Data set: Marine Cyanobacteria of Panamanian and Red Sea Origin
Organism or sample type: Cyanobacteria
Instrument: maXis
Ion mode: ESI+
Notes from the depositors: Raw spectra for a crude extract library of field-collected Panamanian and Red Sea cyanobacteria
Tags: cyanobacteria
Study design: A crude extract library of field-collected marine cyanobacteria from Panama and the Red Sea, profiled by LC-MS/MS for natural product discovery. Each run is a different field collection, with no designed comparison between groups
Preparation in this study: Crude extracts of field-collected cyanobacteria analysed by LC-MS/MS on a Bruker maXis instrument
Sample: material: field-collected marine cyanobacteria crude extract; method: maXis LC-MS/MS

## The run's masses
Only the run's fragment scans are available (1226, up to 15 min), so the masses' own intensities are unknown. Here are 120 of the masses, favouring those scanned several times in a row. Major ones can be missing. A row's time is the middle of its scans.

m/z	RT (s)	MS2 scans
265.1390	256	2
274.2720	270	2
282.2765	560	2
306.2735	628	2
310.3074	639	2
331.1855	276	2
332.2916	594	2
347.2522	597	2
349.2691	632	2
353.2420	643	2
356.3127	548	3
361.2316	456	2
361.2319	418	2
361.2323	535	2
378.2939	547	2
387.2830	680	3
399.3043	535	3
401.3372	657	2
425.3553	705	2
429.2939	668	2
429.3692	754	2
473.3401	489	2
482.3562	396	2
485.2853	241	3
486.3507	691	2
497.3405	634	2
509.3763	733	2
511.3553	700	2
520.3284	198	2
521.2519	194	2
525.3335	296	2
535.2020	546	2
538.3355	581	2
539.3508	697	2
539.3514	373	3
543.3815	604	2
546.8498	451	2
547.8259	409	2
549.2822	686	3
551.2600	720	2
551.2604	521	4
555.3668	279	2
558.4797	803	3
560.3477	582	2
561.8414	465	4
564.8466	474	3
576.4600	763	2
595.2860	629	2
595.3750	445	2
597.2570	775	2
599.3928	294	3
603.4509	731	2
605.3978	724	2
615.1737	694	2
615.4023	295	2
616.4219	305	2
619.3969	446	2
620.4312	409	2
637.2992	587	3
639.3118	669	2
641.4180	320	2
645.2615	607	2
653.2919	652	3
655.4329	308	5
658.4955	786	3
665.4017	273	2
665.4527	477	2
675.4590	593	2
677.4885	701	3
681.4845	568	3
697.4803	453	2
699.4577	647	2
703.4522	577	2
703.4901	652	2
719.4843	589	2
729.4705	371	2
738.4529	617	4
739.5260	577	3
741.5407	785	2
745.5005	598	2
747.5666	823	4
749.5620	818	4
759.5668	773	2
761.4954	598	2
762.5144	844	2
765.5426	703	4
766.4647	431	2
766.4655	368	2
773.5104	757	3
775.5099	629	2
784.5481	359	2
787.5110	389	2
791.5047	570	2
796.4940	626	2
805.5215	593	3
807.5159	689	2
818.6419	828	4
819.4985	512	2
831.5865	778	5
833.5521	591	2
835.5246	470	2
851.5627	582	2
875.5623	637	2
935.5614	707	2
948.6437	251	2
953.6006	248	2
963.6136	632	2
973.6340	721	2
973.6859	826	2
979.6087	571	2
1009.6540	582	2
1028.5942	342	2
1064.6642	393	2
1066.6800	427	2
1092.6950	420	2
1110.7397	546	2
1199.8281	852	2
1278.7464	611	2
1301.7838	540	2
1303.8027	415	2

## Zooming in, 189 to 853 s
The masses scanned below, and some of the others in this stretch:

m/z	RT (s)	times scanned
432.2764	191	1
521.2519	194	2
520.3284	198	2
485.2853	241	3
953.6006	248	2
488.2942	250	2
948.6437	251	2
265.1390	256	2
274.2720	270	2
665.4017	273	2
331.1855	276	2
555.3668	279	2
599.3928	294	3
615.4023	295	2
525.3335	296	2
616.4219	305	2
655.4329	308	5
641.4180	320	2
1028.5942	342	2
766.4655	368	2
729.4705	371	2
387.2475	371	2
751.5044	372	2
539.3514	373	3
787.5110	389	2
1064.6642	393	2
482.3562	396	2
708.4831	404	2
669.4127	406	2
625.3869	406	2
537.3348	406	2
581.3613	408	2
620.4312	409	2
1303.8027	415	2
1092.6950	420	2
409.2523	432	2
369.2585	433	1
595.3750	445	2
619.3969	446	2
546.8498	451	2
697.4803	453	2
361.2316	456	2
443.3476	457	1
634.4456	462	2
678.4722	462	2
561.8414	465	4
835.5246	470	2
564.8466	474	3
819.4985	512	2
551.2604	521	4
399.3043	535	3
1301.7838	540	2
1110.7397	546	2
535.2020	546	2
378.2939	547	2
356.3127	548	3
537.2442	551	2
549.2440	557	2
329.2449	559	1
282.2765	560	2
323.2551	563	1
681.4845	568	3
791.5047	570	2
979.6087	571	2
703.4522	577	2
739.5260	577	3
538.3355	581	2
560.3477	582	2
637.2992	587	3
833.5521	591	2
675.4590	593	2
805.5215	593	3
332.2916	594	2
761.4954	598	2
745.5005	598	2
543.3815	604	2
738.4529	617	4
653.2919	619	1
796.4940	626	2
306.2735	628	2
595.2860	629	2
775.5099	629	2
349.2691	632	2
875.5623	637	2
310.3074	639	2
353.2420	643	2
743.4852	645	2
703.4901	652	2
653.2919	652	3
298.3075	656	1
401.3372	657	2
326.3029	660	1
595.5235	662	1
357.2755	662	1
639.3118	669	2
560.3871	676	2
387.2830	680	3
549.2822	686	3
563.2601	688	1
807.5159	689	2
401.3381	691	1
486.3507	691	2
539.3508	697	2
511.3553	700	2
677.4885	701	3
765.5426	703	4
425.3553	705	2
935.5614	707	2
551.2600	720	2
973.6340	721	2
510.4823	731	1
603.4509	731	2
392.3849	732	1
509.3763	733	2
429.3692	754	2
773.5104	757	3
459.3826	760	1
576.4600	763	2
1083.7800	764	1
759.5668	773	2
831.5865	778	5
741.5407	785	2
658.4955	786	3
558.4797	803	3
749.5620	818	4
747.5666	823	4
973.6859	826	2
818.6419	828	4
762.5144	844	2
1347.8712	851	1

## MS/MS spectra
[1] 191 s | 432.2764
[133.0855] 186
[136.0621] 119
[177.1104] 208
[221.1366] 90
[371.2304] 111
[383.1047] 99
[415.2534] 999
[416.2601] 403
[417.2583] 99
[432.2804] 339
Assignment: Tentatively Nonaethylene glycol, OCCOCCOCCOCCOCCOCCOCCOCCOCCO (C18H38O10, [M+NH4]+). (p = 0.62).
Peak formulas, by exact mass: 133.0855 = C6H13O3+; 177.1104 = C8H17O4+; 221.1366 = C10H21O5+; 371.2304 = C16H35O9+ (C2H7NO lost); 415.2534 = C18H39O10+ (NH3 lost); 432.2804 = C18H42NO10+ precursor
Candidates for C18H38O10 [M+NH4]+, with the chance of each: Nonaethylene glycol, OCCOCCOCCOCCOCCOCCOCCOCCOCCO: 62%; none of these: 38%

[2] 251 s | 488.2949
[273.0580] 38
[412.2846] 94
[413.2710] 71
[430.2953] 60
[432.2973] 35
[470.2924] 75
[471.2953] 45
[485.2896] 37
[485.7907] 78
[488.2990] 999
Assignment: [M+Na]+ of C26H43NO6; a weak lead is glycocholic acid, CC(CCC(=O)NCC(=O)O)C1CCC2C3C(O)CC4CC(O)CCC4(C)C3CC(O)C12C or something close to it. This scan alone may not settle the call. (p = 0.52).
Peak formulas, by exact mass: 470.2924 = C26H41NNaO5+ (H2O lost); 488.2990 = C26H43NNaO6+ precursor

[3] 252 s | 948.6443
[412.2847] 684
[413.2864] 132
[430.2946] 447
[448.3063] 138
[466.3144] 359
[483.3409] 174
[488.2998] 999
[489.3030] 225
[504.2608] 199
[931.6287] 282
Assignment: Elutes with scan 2, and the two masses fit one molecule, C26H43NO6, as [M+Na]+ there and [2M+NH4]+ here. [2M+NH4]+ of C26H43NO6; probably glycocholic acid, CC(CCC(=O)NCC(=O)O)C1CCC2C3C(O)CC4CC(O)CCC4(C)C3CC(O)C12C or a near isomer. Another ion of the same compound would help confirm this. (p = 0.70).
Peak formulas, by exact mass: 931.6287 = C52H87N2O12+ (NH3 lost)

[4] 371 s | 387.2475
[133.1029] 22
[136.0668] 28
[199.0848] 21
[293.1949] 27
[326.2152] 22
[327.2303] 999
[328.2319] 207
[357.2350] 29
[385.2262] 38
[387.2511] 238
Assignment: Composition C22H36NaO4+; not identified further. This scan alone may not settle the call. (p = 0.92).
Peak formulas, by exact mass: 327.2303 = C20H32NaO2+ (C2H4O2 lost); 387.2511 = C22H36NaO4+ precursor

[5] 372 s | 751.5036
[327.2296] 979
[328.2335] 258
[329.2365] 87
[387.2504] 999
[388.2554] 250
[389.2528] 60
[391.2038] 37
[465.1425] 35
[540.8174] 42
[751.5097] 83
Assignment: Ion formula probably C44H72NaO8+. (p = 0.85)

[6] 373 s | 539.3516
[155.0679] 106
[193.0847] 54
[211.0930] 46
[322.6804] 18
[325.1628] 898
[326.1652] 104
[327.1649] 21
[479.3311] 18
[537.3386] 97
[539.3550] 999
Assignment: Ion formula probably C28H52NaO8+. (p = 0.66).
Peak formulas, by exact mass: 155.0679 = C6H12NaO3+; 211.0930 = C9H16NaO4+; 325.1628 = C15H26NaO6+; 539.3550 = C28H52NaO8+ precursor

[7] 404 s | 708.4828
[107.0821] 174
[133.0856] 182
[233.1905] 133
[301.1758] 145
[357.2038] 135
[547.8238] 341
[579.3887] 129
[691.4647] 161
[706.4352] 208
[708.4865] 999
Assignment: Composition C36H70NO12+; not identified further. This scan alone may not settle the call. (p = 0.91).
Peak formulas, by exact mass: 133.0856 = C6H13O3+; 233.1905 = C16H25O+; 357.2038 = C22H29O4+; 579.3887 = C33H55O8+; 691.4647 = C36H67O12+ (NH3 lost); 708.4865 = C36H70NO12+ precursor

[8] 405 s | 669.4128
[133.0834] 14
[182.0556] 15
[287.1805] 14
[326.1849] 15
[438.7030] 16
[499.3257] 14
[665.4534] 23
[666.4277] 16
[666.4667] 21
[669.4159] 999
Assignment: Ion formula probably C34H62NaO11+. Another ion of the same compound would help confirm this.

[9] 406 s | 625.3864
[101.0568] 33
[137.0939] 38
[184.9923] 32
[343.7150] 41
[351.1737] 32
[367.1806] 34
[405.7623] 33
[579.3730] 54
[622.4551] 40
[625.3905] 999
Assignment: Ion formula probably C32H58NaO10+. Another ion of the same compound would help confirm this.

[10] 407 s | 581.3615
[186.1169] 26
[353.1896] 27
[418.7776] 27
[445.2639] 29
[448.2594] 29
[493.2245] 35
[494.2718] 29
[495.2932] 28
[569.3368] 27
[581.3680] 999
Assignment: Ion formula probably C30H54NaO9+. Another ion of the same compound would help confirm this.

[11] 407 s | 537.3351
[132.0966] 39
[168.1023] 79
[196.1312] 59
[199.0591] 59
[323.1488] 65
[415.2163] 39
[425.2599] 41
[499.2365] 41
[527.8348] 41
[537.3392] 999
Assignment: Ion formula probably C28H50NaO8+. This scan alone may not settle the call.

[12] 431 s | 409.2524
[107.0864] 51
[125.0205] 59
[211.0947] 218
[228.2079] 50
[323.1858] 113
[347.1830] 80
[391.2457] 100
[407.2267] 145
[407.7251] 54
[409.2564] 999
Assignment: Ion formula probably C21H38NaO6+. This scan alone may not settle the call. (p = 0.64).
Peak formulas, by exact mass: 107.0864 = C8H11+; 125.0205 = C4H6NaO3+; 391.2457 = C21H36NaO5+ (H2O lost); 409.2564 = C21H38NaO6+ precursor
Candidates for C21H38O6 [M+Na]+, with the chance of each: CCC(=O)C(C)C(O)C(C)C(=O)OC1C(C)C(C(C)C)OC(O)(CC)C1C: 17%; none of these: 83%

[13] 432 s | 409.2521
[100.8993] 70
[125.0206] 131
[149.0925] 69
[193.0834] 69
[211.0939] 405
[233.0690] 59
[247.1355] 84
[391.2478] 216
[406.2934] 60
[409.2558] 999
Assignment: Likely formula C21H38O6 ([M+Na]+, ion C21H38NaO6+). This scan alone may not settle the call. (p = 0.76).
Peak formulas, by exact mass: 125.0206 = C4H6NaO3+; 149.0925 = C8H14NaO+; 193.0834 = C9H14NaO3+; 211.0939 = C9H16NaO4+; 391.2478 = C21H36NaO5+ (H2O lost); 409.2558 = C21H38NaO6+ precursor
Candidates for C21H38O6 [M+Na]+, with the chance of each: CCC(=O)C(C)C(O)C(C)C(=O)OC1C(C)C(C(C)C)OC(O)(CC)C1C: 22%; none of these: 78%

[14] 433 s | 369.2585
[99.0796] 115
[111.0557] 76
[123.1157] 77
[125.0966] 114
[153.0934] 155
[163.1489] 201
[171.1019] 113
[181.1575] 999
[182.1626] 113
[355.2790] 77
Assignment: Ion formula probably C21H37O5+. (p = 0.60).
Peak formulas, by exact mass: 99.0796 = C6H11O+; 123.1157 = C9H15+; 125.0966 = C8H13O+; 163.1489 = C12H19+; 171.1019 = C9H15O3+; 181.1575 = C12H21O+
Candidates for C21H38O6 [M+H-H2O]+, with the chance of each: CCC(=O)C(C)C(O)C(C)C(=O)OC1C(C)C(C(C)C)OC(O)(CC)C1C: 22%; none of these: 78%

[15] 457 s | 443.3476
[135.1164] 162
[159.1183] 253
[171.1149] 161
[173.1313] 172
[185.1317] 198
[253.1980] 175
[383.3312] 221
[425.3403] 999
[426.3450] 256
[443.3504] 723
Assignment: Ion formula probably C29H47O3+. (p = 0.55).
Peak formulas, by exact mass: 135.1164 = C10H15+; 159.1183 = C12H15+; 171.1149 = C13H15+; 173.1313 = C13H17+; 185.1317 = C14H17+; 253.1980 = C19H25+; 383.3312 = C27H43O+ (C2H4O2 lost); 425.3403 = C29H45O2+ (H2O lost); 443.3504 = C29H47O3+ precursor

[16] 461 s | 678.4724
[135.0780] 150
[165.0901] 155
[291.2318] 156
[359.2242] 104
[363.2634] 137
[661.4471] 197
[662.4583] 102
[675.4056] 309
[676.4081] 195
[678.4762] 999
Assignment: Ion formula probably C35H68NO11+. This scan alone may not settle the call.

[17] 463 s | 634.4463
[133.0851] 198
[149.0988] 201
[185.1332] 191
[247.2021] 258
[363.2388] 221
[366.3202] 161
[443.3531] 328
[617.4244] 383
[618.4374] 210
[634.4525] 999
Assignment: Ion formula probably C33H64NO10+. This scan alone may not settle the call.

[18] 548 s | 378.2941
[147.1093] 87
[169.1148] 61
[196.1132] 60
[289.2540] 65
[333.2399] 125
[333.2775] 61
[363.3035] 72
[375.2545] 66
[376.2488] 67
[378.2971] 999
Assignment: Composition C21H41NNaO3+; not identified further. Another ion of the same compound would help confirm this.

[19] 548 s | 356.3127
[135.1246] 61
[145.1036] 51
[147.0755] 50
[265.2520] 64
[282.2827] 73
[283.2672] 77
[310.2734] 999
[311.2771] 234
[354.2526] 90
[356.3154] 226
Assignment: Likely formula C21H41NO3 ([M+H]+, ion C21H42NO3+). (p = 0.85).
Peak formulas, by exact mass: 265.2520 = C18H33O+ (C3H9NO2 lost); 310.2734 = C19H36NO2+ (C2H6O lost); 356.3154 = C21H42NO3+ precursor

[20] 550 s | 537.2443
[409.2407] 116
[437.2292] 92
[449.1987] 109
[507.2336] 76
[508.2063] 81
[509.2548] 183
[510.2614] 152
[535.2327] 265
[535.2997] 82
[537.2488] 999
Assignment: Ion formula probably C32H33N4O4+. This scan alone may not settle the call.

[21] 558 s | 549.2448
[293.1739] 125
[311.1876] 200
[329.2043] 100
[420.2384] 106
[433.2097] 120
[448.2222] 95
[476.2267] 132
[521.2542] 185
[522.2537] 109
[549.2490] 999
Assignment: Ion formula probably C33H33N4O4+. Another ion of the same compound would help confirm this. (p = 0.71).
Peak formulas, by exact mass: 311.1876 = C18H23N4O+; 329.2043 = C23H25N2+; 433.2097 = C26H29N2O4+; 476.2267 = C32H30NO3+ (CH3N3O lost); 521.2542 = C32H33N4O3+ (CO lost); 549.2490 = C33H33N4O4+ precursor

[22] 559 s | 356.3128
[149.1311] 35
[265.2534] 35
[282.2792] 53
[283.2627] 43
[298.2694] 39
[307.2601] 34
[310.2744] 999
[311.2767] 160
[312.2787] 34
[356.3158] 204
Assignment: Likely formula C21H41NO3 ([M+H]+, ion C21H42NO3+). (p = 0.88).
Peak formulas, by exact mass: 282.2792 = C18H36NO+ (C3H6O2 lost); 283.2627 = C18H35O2+ (C3H7NO lost); 310.2744 = C19H36NO2+ (C2H6O lost); 356.3158 = C21H42NO3+ precursor

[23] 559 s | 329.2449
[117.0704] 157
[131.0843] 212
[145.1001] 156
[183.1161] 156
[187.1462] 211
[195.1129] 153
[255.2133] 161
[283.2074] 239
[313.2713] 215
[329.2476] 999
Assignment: Ion formula probably C22H33O2+. This scan alone may not settle the call. (p = 0.68).
Peak formulas, by exact mass: 117.0704 = C9H9+; 131.0843 = C10H11+; 145.1001 = C11H13+; 183.1161 = C14H15+; 187.1462 = C14H19+; 255.2133 = C19H27+ (C3H6O2 lost); 283.2074 = C20H27O+ (C2H6O lost); 329.2476 = C22H33O2+ precursor

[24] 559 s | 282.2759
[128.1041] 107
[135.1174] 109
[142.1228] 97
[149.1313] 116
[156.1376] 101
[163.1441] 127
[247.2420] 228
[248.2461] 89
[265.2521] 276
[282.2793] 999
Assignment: Likely the lipid FA 18:1 amide (C18H35NO, [M+H]+).

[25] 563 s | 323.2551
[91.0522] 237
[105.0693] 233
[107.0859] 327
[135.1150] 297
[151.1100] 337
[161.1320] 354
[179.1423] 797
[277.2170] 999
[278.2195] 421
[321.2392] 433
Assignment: Ion formula probably C20H35O3+. (p = 0.83).
Peak formulas, by exact mass: 105.0693 = C8H9+; 107.0859 = C8H11+; 135.1150 = C10H15+; 151.1100 = C10H15O+; 161.1320 = C12H17+; 179.1423 = C12H19O+; 277.2170 = C18H29O2+ (C2H6O lost)

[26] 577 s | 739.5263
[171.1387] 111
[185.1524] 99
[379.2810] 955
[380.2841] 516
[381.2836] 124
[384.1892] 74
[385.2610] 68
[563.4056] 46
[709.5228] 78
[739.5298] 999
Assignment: Ion formula probably C41H72NO10+. The selected precursor is its M+1 isotope peak. (p = 0.53)

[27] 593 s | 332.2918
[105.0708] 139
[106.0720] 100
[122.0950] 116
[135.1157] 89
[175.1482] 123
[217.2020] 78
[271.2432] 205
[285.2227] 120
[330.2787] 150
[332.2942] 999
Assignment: [M+H]+ of C22H37NO; a weak lead is phenylethylamide 331, CCCCCCCCCCCCCC(=O)NCCc1ccccc1 or something close to it. This scan alone may not settle the call. (p = 0.51).
Peak formulas, by exact mass: 105.0708 = C8H9+; 122.0950 = C8H12N+; 135.1157 = C10H15+; 175.1482 = C13H19+; 271.2432 = C20H31+ (C2H7NO lost); 332.2942 = C22H38NO+ precursor
Candidates for C22H37NO [M+H]+, with the chance of each: phenylethylamide 331, CCCCCCCCCCCCCC(=O)NCCc1ccccc1: 28%; none of these: 72%

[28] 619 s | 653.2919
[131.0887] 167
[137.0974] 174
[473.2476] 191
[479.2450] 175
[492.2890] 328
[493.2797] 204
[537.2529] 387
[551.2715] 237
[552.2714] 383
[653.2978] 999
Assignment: Ion formula probably C37H41N4O7+. This scan alone may not settle the call. (p = 0.56).
Peak formulas, by exact mass: 137.0974 = C9H13O+; 537.2529 = C32H33N4O4+; 653.2978 = C37H41N4O7+ precursor

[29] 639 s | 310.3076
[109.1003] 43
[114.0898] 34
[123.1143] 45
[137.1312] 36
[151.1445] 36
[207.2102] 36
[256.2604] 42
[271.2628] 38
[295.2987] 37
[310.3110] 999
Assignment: Ion formula probably C20H40NO+. This scan alone may not settle the call.

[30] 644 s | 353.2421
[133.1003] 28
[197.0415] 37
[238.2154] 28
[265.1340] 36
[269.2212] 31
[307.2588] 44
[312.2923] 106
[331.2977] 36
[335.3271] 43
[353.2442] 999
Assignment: Composition C22H34NaO2+; not identified further. Another ion of the same compound would help confirm this.

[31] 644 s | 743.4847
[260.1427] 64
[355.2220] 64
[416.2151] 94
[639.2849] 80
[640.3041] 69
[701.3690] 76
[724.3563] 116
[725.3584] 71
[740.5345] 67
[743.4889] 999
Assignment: Ion formula probably C38H73NaO10P+. This scan alone may not settle the call.

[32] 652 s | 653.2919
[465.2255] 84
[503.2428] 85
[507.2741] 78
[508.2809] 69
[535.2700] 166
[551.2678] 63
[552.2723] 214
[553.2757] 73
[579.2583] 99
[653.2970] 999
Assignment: Likely formula C37H40N4O7 ([M+H]+, ion C37H41N4O7+). (p = 0.81). Likely class: Tetrapyrroles and derivatives.
Peak formulas, by exact mass: 551.2678 = C33H35N4O4+; 579.2583 = C34H35N4O5+ (C3H6O2 lost); 653.2970 = C37H41N4O7+ precursor

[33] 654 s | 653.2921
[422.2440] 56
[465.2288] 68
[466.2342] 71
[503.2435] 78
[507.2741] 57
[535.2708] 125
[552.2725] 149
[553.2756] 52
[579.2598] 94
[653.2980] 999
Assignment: Likely formula C37H40N4O7 ([M+H]+, ion C37H41N4O7+). (p = 0.81). Likely class: Tetrapyrroles and derivatives.
Peak formulas, by exact mass: 579.2598 = C34H35N4O5+ (C3H6O2 lost); 653.2980 = C37H41N4O7+ precursor

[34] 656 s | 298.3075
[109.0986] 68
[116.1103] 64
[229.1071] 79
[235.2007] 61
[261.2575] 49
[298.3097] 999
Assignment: Ion formula probably C19H40NO+.

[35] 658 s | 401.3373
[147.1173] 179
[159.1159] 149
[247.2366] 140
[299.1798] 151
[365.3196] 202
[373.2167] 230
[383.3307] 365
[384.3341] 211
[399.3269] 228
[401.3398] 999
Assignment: Ion formula probably C22H45N2O4+. The call may need more than this one scan. (p = 0.58).
Peak formulas, by exact mass: 147.1173 = C11H15+; 159.1159 = C12H15+; 247.2366 = C13H31N2O2+; 365.3196 = C22H41N2O2+ (2 H2O lost); 383.3307 = C22H43N2O3+ (H2O lost); 401.3398 = C22H45N2O4+ precursor
Candidates for C22H44N2O4 [M+H]+, with the chance of each: CCCCCCCCCCCCCCCC(=O)NCCN(CCO)CC(=O)O: 29%; none of these: 71%

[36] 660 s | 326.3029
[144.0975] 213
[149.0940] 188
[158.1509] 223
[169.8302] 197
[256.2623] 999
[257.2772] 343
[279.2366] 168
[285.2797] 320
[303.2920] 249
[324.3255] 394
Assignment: Ion formula probably C20H40NO2+.

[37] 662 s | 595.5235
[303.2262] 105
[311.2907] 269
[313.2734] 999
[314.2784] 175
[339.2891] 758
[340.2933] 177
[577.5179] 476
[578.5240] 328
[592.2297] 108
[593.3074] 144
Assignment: Ion formula probably C37H71O5+.
Peak formulas, by exact mass: 313.2734 = C19H37O3+; 339.2891 = C21H39O3+; 577.5179 = C37H69O4+ (H2O lost)

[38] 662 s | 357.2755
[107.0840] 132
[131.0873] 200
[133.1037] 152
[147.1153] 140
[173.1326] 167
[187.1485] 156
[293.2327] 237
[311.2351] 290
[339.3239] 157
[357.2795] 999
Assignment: Ion formula probably C24H37O2+. (p = 0.55).
Peak formulas, by exact mass: 107.0840 = C8H11+; 131.0873 = C10H11+; 147.1153 = C11H15+; 173.1326 = C13H17+; 187.1485 = C14H19+; 311.2351 = C22H31O+ (C2H6O lost); 357.2795 = C24H37O2+ precursor

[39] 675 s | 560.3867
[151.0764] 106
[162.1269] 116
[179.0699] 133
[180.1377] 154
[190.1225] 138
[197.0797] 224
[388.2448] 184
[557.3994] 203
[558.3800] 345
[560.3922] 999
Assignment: Ion formula probably C31H55NNaO6+. This scan alone may not settle the call. (p = 0.68).
Peak formulas, by exact mass: 151.0764 = C9H11O2+; 388.2448 = C21H35NNaO4+; 560.3922 = C31H55NNaO6+ precursor

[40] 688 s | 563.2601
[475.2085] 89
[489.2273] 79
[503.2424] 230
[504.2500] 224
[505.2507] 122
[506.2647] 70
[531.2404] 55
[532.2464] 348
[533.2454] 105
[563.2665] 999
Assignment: Ion formula probably C31H40NaO8+. (p = 0.53).
Peak formulas, by exact mass: 505.2507 = C29H38NaO6+ (C2H2O2 lost); 531.2404 = C30H36NaO7+ (CH4O lost); 533.2454 = C30H38NaO7+ (CH2O lost); 563.2665 = C31H40NaO8+ precursor

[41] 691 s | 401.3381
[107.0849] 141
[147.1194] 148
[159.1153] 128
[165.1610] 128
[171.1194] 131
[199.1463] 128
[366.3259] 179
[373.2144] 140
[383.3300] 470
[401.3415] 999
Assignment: Ion formula probably C27H45O2+.

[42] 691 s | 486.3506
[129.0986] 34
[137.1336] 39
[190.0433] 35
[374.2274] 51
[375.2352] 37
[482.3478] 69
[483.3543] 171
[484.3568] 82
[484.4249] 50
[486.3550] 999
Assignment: Ion formula probably C28H49NNaO4+. Another ion of the same compound would help confirm this.

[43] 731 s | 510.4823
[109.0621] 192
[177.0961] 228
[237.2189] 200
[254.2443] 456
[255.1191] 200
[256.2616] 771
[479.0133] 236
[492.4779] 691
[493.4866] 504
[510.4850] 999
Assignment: Ion formula probably C32H64NO3+. (p = 0.61).
Peak formulas, by exact mass: 237.2189 = C16H29O+; 256.2616 = C16H34NO+; 492.4779 = C32H62NO2+ (H2O lost); 510.4850 = C32H64NO3+ precursor

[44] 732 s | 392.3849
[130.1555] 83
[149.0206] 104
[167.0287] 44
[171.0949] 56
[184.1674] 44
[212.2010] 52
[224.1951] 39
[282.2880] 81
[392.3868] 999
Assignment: Composition C26H50NO+; not identified further. This scan alone may not settle the call.

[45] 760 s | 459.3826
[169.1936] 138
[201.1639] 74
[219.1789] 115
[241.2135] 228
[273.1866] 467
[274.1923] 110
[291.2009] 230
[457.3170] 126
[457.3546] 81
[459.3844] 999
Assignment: Ion formula probably C27H55O3S+. (p = 0.70).
Peak formulas, by exact mass: 169.1936 = C12H25+; 201.1639 = C15H21+; 219.1789 = C12H27OS+; 241.2135 = C15H29O2+; 273.1866 = C15H29O2S+; 291.2009 = C15H31O3S+; 459.3844 = C27H55O3S+ precursor
Candidates for C27H54O3S [M+H]+, with the chance of each: CCCCCCCCCCCCOC(=O)CCS(=O)CCCCCCCCCCCC (in silico): 13%; none of these: 87%

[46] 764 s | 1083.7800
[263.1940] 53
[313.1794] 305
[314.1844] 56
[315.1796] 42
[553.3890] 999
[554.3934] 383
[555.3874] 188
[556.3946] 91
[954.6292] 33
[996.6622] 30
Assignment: Ion formula probably C60H116NaO10S2+. Another ion of the same compound would help confirm this. Much of the strong signal is not assigned to this ion.

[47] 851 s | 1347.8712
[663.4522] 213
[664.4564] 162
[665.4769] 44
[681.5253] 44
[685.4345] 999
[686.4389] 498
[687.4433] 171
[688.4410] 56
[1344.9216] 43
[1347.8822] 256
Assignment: Ion formula probably C84H126NaO8P2+. Another ion of the same compound would help confirm this. Much of the strong signal is not assigned to this ion.

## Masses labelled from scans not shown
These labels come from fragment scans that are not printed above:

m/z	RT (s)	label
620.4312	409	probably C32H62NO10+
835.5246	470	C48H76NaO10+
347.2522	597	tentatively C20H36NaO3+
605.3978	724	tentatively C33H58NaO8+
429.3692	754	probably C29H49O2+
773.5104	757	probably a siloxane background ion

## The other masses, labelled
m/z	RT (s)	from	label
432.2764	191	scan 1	tentatively Nonaethylene glycol, C18H38O10 [M+NH4]+, usually a lab contaminant
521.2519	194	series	likely an ethoxylated polymer, in a series with steps of C2H4O
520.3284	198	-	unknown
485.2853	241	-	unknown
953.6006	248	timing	probably [2M+Na]+ of the molecule that gives 948.6437 (likely glycocholic acid or an isomer)
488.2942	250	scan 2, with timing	probably [M+Na]+ of the molecule that gives 948.6437 (likely glycocholic acid or an isomer)
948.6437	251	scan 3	likely glycocholic acid or an isomer, C26H43NO6 [2M+NH4]+
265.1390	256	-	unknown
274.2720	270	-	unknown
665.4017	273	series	likely an ethoxylated polymer, in a series with steps of C2H4O
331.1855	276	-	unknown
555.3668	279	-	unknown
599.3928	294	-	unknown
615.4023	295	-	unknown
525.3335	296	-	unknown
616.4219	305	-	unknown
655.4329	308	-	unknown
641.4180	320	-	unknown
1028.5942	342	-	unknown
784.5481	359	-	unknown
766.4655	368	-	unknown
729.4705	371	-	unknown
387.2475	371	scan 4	probably C22H36NaO4+
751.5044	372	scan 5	tentatively C44H72NaO8+
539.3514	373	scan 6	tentatively C28H52NaO8+
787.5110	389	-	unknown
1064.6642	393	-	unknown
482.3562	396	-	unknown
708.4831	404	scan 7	probably C36H70NO12+
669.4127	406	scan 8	tentatively C34H62NaO11+, in a PEG-type series, so probably a contaminant
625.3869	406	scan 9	tentatively C32H58NaO10+, in a PEG-type series, so probably a contaminant
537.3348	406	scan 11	tentatively C28H50NaO8+, in a PEG-type series, so probably a contaminant
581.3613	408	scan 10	tentatively C30H54NaO9+, in a PEG-type series, so probably a contaminant
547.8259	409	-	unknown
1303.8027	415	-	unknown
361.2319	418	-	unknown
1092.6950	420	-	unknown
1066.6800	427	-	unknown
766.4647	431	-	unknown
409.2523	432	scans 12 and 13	probably C21H38O6 [M+Na]+
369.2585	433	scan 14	tentatively C21H37O5+
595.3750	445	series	likely an ethoxylated polymer, in a series with steps of C2H4O
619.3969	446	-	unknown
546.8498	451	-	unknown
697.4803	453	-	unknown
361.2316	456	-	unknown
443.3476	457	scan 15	tentatively C29H47O3+
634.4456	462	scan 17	tentatively C33H64NO10+
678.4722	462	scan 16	tentatively C35H68NO11+
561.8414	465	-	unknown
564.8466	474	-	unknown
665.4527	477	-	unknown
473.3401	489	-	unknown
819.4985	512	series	likely an ethoxylated polymer, in a series with steps of C2H4O
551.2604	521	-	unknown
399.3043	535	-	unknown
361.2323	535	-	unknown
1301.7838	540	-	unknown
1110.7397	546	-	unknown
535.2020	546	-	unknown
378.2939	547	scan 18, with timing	probably [M+Na]+ of the molecule that gives 356.3127 (C21H41NO3)
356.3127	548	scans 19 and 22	probably C21H41NO3 [M+H]+
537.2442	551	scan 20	tentatively C32H33N4O4+
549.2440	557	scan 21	tentatively C33H33N4O4+
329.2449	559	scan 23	tentatively C22H33O2+
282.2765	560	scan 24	likely FA 18:1 amide, C18H35NO [M+H]+, usually a lab contaminant
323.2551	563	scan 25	tentatively C20H35O3+
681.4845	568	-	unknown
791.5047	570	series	likely an ethoxylated polymer, in a series with steps of C2H4O
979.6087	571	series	likely an ethoxylated polymer, in a series with steps of C2H4O
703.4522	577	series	likely an ethoxylated polymer, in a series with steps of C2H4O
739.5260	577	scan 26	perhaps an isotope peak of C41H72NO10+
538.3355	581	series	likely an ethoxylated polymer, in a series with steps of C2H4O
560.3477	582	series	likely an ethoxylated polymer, in a series with steps of C2H4O
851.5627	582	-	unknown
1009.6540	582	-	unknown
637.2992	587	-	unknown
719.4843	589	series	likely an ethoxylated polymer, in a series with steps of C2H4O
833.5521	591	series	likely an ethoxylated polymer, in a series with steps of C2H4O
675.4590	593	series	likely an ethoxylated polymer, in a series with steps of C2H4O
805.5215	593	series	likely an ethoxylated polymer, in a series with steps of C2H4O
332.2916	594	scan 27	tentatively phenylethylamide 331 or an isomer, C22H37NO [M+H]+
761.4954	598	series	likely an ethoxylated polymer, in a series with steps of C2H4O
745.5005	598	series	likely an ethoxylated polymer, in a series with steps of C2H4O
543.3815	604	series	likely an ethoxylated polymer, in a series with steps of C2H4O
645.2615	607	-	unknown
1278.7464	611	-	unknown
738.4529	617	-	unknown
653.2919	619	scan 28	tentatively C37H41N4O7+
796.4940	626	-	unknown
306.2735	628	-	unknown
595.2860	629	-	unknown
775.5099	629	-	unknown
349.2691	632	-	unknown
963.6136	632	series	likely an ethoxylated polymer, in a series with steps of C2H4O
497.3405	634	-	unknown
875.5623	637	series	likely an ethoxylated polymer, in a series with steps of C2H4O
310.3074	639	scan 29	tentatively C20H40NO+
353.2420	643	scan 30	probably C22H34NaO2+
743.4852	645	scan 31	tentatively C38H73NaO10P+, in a PEG-type series, so probably a contaminant
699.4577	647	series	likely an ethoxylated polymer, in a series with steps of C2H4O
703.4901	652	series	likely an ethoxylated polymer, in a series with steps of C2H4O
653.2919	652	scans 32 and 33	probably C37H40N4O7 [M+H]+
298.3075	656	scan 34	tentatively C19H40NO+
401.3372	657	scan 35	tentatively C22H45N2O4+
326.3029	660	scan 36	tentatively C20H40NO2+
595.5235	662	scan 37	tentatively C37H71O5+
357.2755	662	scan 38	tentatively C24H37O2+
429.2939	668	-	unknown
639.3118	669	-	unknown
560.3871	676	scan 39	tentatively C31H55NNaO6+
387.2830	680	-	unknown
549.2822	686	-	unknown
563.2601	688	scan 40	tentatively C31H40NaO8+
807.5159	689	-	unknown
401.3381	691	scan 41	tentatively C27H45O2+
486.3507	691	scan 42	tentatively C28H49NNaO4+
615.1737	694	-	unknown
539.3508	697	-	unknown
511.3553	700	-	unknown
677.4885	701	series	likely an ethoxylated polymer, in a series with steps of C2H4O
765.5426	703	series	likely an ethoxylated polymer, in a series with steps of C2H4O
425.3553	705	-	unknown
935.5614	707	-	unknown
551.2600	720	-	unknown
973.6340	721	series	likely an ethoxylated polymer, in a series with steps of C2H4O
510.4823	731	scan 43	tentatively C32H64NO3+
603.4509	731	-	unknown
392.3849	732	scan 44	probably C26H50NO+
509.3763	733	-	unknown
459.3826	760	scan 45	tentatively C27H55O3S+
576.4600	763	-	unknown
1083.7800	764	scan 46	tentatively C60H116NaO10S2+ (the spectrum may be mixed)
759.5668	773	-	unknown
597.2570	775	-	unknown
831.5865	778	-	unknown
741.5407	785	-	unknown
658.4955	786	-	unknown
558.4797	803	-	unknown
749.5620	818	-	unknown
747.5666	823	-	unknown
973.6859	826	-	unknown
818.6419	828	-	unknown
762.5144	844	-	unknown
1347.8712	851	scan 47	tentatively C84H126NaO8P2+ (the spectrum may be mixed)
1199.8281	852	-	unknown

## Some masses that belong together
- At 251 s, 3 masses probably come from one molecule, likely glycocholic acid or an isomer (C26H43NO6): 948.6437 [2M+NH4]+, 488.2942 [M+Na]+ and 953.6006 [2M+Na]+.
- At 548 s, 2 masses probably come from one molecule, C21H41NO3: 356.3127 [M+H]+ and 378.2939 [M+Na]+.